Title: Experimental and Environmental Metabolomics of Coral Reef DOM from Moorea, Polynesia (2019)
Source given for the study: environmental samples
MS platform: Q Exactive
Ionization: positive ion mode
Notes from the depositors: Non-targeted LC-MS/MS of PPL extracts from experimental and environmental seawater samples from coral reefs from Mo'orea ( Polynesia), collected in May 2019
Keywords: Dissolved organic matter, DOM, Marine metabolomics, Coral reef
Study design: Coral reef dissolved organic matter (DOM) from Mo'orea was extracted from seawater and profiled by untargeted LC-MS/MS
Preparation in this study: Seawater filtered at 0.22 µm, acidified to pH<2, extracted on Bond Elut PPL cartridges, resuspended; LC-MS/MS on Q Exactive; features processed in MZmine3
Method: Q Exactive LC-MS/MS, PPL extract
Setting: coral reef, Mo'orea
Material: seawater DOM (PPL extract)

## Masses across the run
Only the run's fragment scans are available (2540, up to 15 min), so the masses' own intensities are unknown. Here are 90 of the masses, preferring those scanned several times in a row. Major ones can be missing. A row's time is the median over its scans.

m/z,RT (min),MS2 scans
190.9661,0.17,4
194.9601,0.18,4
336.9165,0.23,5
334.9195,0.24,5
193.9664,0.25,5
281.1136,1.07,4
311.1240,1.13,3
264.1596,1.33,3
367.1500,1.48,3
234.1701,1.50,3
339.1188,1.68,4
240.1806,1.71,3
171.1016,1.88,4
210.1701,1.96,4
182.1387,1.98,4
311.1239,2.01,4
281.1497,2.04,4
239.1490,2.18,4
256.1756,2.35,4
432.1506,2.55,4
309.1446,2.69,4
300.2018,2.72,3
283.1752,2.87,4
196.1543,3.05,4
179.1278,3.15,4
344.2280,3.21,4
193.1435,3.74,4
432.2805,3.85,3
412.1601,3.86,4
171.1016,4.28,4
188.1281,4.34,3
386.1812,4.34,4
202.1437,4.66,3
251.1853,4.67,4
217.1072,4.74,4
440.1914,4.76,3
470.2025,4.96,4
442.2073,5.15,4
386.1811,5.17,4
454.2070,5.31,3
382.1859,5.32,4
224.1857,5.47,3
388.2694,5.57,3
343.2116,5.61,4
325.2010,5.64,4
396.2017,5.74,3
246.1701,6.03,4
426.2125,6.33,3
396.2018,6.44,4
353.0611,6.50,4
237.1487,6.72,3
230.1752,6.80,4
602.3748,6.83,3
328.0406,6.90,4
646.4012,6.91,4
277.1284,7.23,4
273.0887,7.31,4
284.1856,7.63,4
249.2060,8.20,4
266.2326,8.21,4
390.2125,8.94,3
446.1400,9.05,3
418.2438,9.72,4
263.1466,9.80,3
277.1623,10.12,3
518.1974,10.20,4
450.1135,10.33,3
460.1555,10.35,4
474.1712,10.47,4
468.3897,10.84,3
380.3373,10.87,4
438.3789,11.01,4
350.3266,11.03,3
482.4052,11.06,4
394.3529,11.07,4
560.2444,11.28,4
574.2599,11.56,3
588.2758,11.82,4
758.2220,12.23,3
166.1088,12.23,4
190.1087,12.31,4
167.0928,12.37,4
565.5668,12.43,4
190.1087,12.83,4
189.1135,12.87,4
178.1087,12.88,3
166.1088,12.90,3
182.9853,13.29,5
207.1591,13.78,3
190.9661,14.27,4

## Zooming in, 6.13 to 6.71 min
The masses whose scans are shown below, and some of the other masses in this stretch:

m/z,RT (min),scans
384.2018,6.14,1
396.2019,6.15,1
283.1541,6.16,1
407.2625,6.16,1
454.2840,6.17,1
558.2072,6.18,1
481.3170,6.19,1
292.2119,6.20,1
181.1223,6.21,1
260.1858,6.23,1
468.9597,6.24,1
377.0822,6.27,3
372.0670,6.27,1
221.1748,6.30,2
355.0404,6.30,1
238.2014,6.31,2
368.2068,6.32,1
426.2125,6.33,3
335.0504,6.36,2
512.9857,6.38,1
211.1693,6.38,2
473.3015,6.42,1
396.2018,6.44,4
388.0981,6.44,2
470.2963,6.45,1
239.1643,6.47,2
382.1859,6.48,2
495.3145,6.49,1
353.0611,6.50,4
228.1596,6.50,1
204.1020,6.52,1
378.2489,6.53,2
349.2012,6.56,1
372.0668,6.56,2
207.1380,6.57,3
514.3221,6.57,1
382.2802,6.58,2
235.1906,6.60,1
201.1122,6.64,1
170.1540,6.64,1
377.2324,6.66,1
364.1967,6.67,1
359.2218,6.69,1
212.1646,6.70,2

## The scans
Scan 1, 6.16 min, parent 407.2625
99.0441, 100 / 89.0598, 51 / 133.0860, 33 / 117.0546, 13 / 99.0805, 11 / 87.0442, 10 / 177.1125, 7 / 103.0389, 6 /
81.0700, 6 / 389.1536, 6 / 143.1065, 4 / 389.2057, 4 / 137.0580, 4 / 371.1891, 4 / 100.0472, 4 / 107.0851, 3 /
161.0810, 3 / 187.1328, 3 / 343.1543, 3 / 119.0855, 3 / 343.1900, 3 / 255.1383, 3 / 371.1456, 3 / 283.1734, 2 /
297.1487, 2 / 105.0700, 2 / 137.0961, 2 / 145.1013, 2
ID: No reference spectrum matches. No formula scored well. Low-mass fragments fit 133.0860 C6H13O3+, 117.0546 C5H9O3+, 103.0389 C4H7O3+, 99.0805 C6H11O+, 99.0441 C5H7O2+, 89.0598 C4H9O2+, 87.0442 C4H7O2+, 81.0700 C6H9+. Often a marker: 133.0860 (polyethylene glycol unit), 89.0598 (polyethylene glycol unit); isomers are possible.

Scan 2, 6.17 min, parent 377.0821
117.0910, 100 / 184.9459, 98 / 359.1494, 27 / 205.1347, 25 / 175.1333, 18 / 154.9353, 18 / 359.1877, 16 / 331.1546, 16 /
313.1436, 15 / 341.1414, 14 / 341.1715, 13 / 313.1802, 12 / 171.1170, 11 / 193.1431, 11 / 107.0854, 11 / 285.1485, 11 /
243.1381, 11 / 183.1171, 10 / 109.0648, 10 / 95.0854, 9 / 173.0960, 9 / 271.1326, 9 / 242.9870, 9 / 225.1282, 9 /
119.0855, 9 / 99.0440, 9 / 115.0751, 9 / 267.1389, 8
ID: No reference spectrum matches. No formula scored well. Low-mass fragments fit 171.1170 C13H15+, 119.0855 C9H11+, 117.0910 C6H13O2+, 115.0751 C6H11O2+, 109.0648 C7H9O+, 107.0854 C8H11+, 99.0440 C5H7O2+, 95.0854 C7H11+.

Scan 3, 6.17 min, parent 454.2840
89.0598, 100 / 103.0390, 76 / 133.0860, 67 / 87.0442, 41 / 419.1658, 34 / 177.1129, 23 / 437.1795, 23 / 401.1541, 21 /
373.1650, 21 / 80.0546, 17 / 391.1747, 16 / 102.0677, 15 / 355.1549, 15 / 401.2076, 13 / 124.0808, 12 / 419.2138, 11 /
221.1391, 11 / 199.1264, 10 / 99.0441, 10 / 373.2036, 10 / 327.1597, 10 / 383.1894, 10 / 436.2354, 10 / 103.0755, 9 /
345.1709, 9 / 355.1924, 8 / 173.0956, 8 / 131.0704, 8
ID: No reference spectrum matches. No formula scored well. Low-mass fragments fit 133.0860 C6H13O3+, 131.0704 C6H11O3+, 103.0755 C5H11O2+, 103.0390 C4H7O3+, 99.0441 C5H7O2+, 89.0598 C4H9O2+, 87.0442 C4H7O2+. Often a marker: 133.0860 (polyethylene glycol unit), 89.0598 (polyethylene glycol unit); isomers are possible.

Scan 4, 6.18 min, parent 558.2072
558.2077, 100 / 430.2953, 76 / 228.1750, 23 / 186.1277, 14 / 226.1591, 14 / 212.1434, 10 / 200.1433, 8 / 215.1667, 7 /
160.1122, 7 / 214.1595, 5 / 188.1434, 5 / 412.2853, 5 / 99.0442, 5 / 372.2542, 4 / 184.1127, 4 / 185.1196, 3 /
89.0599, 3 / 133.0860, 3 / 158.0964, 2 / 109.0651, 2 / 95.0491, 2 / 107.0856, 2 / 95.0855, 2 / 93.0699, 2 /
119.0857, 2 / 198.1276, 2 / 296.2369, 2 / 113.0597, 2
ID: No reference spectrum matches. No formula scored well. Low-mass fragments fit 160.1122 C11H14N+, 99.0442 C5H7O2+.

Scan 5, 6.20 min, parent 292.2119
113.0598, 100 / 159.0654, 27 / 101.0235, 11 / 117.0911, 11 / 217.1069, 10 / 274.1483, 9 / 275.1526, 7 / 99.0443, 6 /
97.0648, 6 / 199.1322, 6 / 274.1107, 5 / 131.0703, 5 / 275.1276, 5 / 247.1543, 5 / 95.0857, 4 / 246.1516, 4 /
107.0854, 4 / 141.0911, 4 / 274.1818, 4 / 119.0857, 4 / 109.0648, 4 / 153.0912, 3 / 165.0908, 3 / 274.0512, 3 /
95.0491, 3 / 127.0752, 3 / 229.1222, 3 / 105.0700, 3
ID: C14H30NO5+; most likely C14H26O5 as [M+NH4]+. No structure assigned. Confidence 0.90.
Annotated peaks:
  95.0857 C7H11+
  97.0648 C6H9O+
  99.0443 C5H7O2+
  101.0235 C4H5O3+
  107.0854 C8H11+
  113.0598 C6H9O2+
  117.0911 C6H13O2+
  131.0703 C6H11O3+
  141.0911 C8H13O2+
  159.0654 C7H11O4+
  199.1322 C11H19O3+
  247.1543 C12H23O5+

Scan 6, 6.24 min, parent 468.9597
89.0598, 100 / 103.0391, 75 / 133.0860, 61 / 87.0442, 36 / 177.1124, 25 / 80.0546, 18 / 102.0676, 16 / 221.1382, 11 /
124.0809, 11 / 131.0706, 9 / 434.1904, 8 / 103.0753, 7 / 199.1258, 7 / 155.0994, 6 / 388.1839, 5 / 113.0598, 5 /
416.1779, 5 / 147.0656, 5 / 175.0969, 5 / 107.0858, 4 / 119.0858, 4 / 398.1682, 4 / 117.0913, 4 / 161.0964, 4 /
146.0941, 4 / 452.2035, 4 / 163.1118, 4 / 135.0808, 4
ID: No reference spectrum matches. No formula scored well. Low-mass fragments fit 133.0860 C6H13O3+, 131.0706 C6H11O3+, 113.0598 C6H9O2+, 103.0753 C5H11O2+, 103.0391 C4H7O3+, 89.0598 C4H9O2+, 87.0442 C4H7O2+. Often a marker: 133.0860 (polyethylene glycol unit), 89.0598 (polyethylene glycol unit); isomers are possible.

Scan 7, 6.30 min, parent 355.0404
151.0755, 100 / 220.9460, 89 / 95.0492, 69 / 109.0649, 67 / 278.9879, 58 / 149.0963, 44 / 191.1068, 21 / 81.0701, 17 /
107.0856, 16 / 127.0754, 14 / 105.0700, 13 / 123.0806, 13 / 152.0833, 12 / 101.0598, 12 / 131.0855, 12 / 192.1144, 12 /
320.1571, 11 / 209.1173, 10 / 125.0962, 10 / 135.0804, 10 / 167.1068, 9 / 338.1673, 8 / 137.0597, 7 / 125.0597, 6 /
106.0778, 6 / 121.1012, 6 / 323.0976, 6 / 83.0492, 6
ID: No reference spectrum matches. No formula scored well. Low-mass fragments fit 151.0755 C9H11O2+, 149.0963 C10H13O+, 137.0597 C8H9O2+, 135.0804 C9H11O+, 131.0855 C10H11+, 127.0754 C7H11O2+, 125.0962 C8H13O+, 125.0597 C7H9O2+, 123.0806 C8H11O+, 121.1012 C9H13+, 109.0649 C7H9O+, 107.0856 C8H11+, 105.0700 C8H9+, 101.0598 C5H9O2+, 95.0492 C6H7O+, 83.0492 C5H7O+, 81.0701 C6H9+.

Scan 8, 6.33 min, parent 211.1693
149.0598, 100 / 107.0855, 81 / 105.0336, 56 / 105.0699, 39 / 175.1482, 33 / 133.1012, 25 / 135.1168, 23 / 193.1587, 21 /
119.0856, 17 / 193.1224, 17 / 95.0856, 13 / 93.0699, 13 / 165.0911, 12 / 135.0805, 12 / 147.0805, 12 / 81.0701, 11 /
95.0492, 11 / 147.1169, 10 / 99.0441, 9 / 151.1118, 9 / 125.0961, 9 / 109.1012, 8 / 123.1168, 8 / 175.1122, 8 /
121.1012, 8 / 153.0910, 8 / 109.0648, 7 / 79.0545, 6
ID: C13H23O2+; most likely C13H22O2 as [M+H]+. No structure assigned. Confidence 0.92.
Annotated peaks:
  79.0545 C6H7+
  81.0701 C6H9+
  93.0699 C7H9+
  95.0492 C6H7O+
  95.0856 C7H11+
  99.0441 C5H7O2+
  105.0699 C8H9+
  107.0855 C8H11+
  109.0648 C7H9O+
  109.1012 C8H13+
  121.1012 C9H13+
  123.1168 C9H15+
  125.0961 C8H13O+
  133.1012 C10H13+
  135.1168 C10H15+
  147.1169 C11H15+
  151.1118 C10H15O+
  153.0910 C9H13O2+
  175.1482 C13H19+
  193.1587 C13H21O+

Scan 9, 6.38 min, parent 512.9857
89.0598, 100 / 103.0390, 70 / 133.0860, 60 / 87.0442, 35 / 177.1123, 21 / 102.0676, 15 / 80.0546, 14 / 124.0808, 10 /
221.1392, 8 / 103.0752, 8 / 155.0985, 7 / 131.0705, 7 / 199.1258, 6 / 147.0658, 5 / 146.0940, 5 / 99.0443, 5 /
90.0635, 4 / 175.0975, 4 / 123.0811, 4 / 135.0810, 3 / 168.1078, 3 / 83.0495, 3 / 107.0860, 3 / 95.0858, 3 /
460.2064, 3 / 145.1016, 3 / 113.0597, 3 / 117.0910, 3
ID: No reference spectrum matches. No formula scored well. Low-mass fragments fit 133.0860 C6H13O3+, 131.0705 C6H11O3+, 103.0752 C5H11O2+, 103.0390 C4H7O3+, 89.0598 C4H9O2+, 87.0442 C4H7O2+. Often a marker: 133.0860 (polyethylene glycol unit), 89.0598 (polyethylene glycol unit); isomers are possible.

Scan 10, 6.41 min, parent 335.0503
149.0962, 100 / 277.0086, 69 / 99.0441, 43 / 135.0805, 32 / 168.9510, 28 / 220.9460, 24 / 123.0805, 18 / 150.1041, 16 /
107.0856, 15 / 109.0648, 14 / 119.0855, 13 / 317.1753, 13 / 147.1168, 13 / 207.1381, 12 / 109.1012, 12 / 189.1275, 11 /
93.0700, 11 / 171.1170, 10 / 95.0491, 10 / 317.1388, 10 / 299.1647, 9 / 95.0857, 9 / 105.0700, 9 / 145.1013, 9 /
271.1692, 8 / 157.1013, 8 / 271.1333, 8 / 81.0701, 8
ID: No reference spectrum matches. Ranked ion formulas (unconfirmed): C17H16ClO3S+, score 0.20. Low-mass fragments fit 123.0805 C8H11O+, 119.0855 C9H11+, 109.1012 C8H13+, 109.0648 C7H9O+, 107.0856 C8H11+, 105.0700 C8H9+, 99.0441 C5H7O2+, 95.0857 C7H11+, 95.0491 C6H7O+, 93.0700 C7H9+, 81.0701 C6H9+.

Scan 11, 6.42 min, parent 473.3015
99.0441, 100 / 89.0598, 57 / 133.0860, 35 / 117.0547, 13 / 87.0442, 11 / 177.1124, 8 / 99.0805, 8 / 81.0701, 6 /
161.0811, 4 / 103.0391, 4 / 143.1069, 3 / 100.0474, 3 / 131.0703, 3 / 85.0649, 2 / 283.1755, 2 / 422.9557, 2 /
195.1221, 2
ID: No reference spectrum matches. Ranked ion formulas (unconfirmed): C25H46O6P+, score 0.10. Low-mass fragments fit 133.0860 C6H13O3+, 117.0547 C5H9O3+, 99.0805 C6H11O+, 99.0441 C5H7O2+, 89.0598 C4H9O2+, 87.0442 C4H7O2+, 81.0701 C6H9+. Often a marker: 133.0860 (polyethylene glycol unit), 89.0598 (polyethylene glycol unit); isomers are possible.

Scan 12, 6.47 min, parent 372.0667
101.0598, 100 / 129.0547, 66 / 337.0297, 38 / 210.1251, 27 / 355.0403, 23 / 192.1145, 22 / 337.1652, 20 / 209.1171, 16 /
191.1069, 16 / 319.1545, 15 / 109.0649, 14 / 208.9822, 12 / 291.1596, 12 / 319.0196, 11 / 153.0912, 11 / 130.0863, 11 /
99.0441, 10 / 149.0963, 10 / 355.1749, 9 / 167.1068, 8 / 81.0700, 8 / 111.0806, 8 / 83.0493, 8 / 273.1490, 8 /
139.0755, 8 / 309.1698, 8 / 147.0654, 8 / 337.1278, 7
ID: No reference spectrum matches. Ranked ion formulas (unconfirmed): C15H19NO6PS+, score 0.52; C16H19ClNO5S+, score 0.36. Top candidate: [M+H]+ of C15H18NO6PS. If C15H19NO6PS+: assigned ions: 355.0403 C15H16O6PS+, 337.0297 C15H14O5PS+, 319.0196 C15H12O4PS+, 209.1171 C12H17O3+, 191.1069 C12H15O2+, 167.1068 C10H15O2+, 153.0912 C9H13O2+, 149.0963 C10H13O+, 139.0755 C8H11O2+, 130.0863 C6H12NO2+, 129.0547 C6H9O3+, 111.0806 C7H11O+, 109.0649 C7H9O+, 101.0598 C5H9O2+, 99.0441 C5H7O2+, 83.0493 C5H7O+, 81.0700 C6H9+. Mass differences fit NH3 to 355.0403, H2O + NH3 to 337.0297.

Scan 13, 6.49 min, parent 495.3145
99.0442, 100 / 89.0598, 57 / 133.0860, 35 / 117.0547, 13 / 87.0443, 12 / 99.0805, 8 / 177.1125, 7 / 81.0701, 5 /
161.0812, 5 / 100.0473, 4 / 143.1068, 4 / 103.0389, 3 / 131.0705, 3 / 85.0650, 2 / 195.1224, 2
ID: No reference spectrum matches. No formula scored well. Low-mass fragments fit 133.0860 C6H13O3+, 117.0547 C5H9O3+, 99.0805 C6H11O+, 99.0442 C5H7O2+, 89.0598 C4H9O2+, 87.0443 C4H7O2+, 81.0701 C6H9+. Often a marker: 133.0860 (polyethylene glycol unit), 89.0598 (polyethylene glycol unit); isomers are possible.

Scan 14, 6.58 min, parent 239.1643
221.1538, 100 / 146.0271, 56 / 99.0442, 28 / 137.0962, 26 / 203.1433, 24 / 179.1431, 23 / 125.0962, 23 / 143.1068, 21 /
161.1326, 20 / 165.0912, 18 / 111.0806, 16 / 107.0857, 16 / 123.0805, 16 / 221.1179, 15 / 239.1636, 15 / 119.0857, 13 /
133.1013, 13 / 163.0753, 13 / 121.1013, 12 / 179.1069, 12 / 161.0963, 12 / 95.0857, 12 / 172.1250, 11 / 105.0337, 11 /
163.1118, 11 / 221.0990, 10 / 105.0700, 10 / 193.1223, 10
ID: C14H23O3+; most likely C14H22O3 as [M+H]+. No structure assigned. Confidence 0.89.
Annotated peaks:
  95.0857 C7H11+
  99.0442 C5H7O2+
  105.0337 C7H5O+
  105.0700 C8H9+
  107.0857 C8H11+
  111.0806 C7H11O+
  119.0857 C9H11+
  121.1013 C9H13+
  123.0805 C8H11O+
  125.0962 C8H13O+
  133.1013 C10H13+
  137.0962 C9H13O+
  143.1068 C8H15O2+
  161.0963 C11H13O+
  161.1326 C12H17+
  163.1118 C11H15O+
  165.0912 C10H13O2+
  172.1250 C13H16+•
  179.1069 C11H15O2+
  179.1431 C12H19O+
  193.1223 C12H17O2+
  203.1433 C14H19O+
  221.1538 C14H21O2+
  239.1636 C14H23O3+ (precursor)

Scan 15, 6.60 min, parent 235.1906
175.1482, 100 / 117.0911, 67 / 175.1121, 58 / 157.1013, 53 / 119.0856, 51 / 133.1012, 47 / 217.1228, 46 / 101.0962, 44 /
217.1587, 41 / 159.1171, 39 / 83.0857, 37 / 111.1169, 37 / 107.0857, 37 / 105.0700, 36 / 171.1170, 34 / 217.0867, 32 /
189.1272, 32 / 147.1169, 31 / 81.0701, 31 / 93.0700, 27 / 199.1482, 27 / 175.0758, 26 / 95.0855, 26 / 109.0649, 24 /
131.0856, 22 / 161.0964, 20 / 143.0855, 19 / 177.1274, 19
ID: The ion is C12H27O4+. A better scan would help confirm this.

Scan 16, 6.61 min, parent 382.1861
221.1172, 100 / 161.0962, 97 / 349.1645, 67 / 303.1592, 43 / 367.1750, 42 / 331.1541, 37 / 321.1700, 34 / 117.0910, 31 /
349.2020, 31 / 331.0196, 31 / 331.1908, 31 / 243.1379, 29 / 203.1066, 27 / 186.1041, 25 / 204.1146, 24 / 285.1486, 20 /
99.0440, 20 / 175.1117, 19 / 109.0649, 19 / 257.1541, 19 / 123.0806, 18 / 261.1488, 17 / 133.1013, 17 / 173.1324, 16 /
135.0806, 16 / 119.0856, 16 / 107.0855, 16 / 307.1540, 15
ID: Ion formula probably C19H28NO7+. Confidence 0.81.
Annotated peaks:
  99.0440 C5H7O2+
  107.0855 C8H11+
  109.0649 C7H9O+
  117.0910 C6H13O2+
  119.0856 C9H11+
  123.0806 C8H11O+
  133.1013 C10H13+
  135.0806 C9H11O+
  161.0962 C11H13O+
  173.1324 C13H17+
  175.1117 C12H15O+
  186.1041 C13H14O+•
  203.1066 C13H15O2+
  204.1146 C13H16O2+•
  221.1172 C13H17O3+
  243.1379 C16H19O2+
  257.1541 C17H21O2+
  261.1488 C16H21O3+
  285.1486 C18H21O3+
  303.1592 C18H23O4+
  307.1540 C17H23O5+
  321.1700 C18H25O5+

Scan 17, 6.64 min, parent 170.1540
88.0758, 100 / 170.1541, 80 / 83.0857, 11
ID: C10H20NO+; most likely C10H19NO as [M+H]+. No structure assigned. Confidence 0.76.
Annotated peaks:
  83.0857 C6H11+
  88.0758 C4H10NO+
  170.1541 C10H20NO+ (precursor)

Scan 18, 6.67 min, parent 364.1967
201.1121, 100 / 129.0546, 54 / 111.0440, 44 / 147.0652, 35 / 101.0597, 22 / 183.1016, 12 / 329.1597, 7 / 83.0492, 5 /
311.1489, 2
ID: [M+NH4]+ of C16H26O8; a weak lead is 6-[4-(5-carboxypentanoyloxy)butoxy]-6-oxohexanoic acid, O=C(O)CCCCC(=O)OCCCCOC(=O)CCCCC(=O)O or something close to it. Confidence 0.51.
Candidates for C16H26O8 [M+NH4]+, with the chance of each:
  6-[4-(5-carboxypentanoyloxy)butoxy]-6-oxohexanoic acid, O=C(O)CCCCC(=O)OCCCCOC(=O)CCCCC(=O)O 0.41
  6-[3-(5-carboxypentanoyloxy)butoxy]-6-oxohexanoic acid, CC(CCOC(=O)CCCCC(=O)O)OC(=O)CCCCC(=O)O 0.15
  something else 0.44
Annotated peaks:
  83.0492 C5H7O+
  101.0597 C5H9O2+
  111.0440 C6H7O2+
  129.0546 C6H9O3+
  147.0652 C6H11O4+
  183.1016 C10H15O3+
  201.1121 C10H17O4+
  329.1597 C16H25O7+

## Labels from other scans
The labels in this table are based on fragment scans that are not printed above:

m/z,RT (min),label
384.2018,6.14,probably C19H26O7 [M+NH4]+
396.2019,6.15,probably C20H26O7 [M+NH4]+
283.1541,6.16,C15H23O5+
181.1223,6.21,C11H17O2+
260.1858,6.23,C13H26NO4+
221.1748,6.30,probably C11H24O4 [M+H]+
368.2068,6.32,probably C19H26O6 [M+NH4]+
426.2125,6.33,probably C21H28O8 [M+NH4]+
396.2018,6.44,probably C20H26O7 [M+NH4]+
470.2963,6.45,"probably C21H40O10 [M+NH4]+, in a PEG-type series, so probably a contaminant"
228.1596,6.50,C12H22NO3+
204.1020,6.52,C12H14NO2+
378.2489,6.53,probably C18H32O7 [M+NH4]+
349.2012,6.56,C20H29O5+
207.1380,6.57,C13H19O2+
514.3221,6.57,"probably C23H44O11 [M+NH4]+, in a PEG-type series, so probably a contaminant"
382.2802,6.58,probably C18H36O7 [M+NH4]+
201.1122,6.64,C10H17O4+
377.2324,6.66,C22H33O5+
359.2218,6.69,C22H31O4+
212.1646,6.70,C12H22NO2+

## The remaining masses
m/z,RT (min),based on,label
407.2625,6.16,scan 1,unassigned
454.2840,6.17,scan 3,unassigned
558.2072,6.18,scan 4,unassigned
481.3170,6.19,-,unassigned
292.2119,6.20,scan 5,probably C14H26O5 [M+NH4]+
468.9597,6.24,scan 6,unassigned
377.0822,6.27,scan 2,unassigned
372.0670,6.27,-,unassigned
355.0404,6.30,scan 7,unassigned
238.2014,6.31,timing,probably [M+NH4]+ of the molecule that gives 221.1748 (C11H24O4)
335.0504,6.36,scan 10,unassigned
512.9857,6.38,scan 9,unassigned
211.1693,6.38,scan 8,probably C13H22O2 [M+H]+
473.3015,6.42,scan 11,unassigned
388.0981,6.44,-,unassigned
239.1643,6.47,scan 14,probably C14H22O3 [M+H]+
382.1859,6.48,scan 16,tentatively C19H28NO7+
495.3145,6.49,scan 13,unassigned
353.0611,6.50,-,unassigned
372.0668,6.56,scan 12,unassigned
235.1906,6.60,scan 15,probably C12H27O4+
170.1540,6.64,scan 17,probably C10H19NO [M+H]+
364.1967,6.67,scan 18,"tentatively 6-[4-(5-carboxypentanoyloxy)butoxy]-6-oxohexanoic acid or an isomer, C16H26O8 [M+NH4]+, usually a lab contaminant"

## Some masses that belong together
- At 6.30 min, 2 masses probably come from one molecule, C11H24O4: 221.1748 [M+H]+ and 238.2014 [M+NH4]+.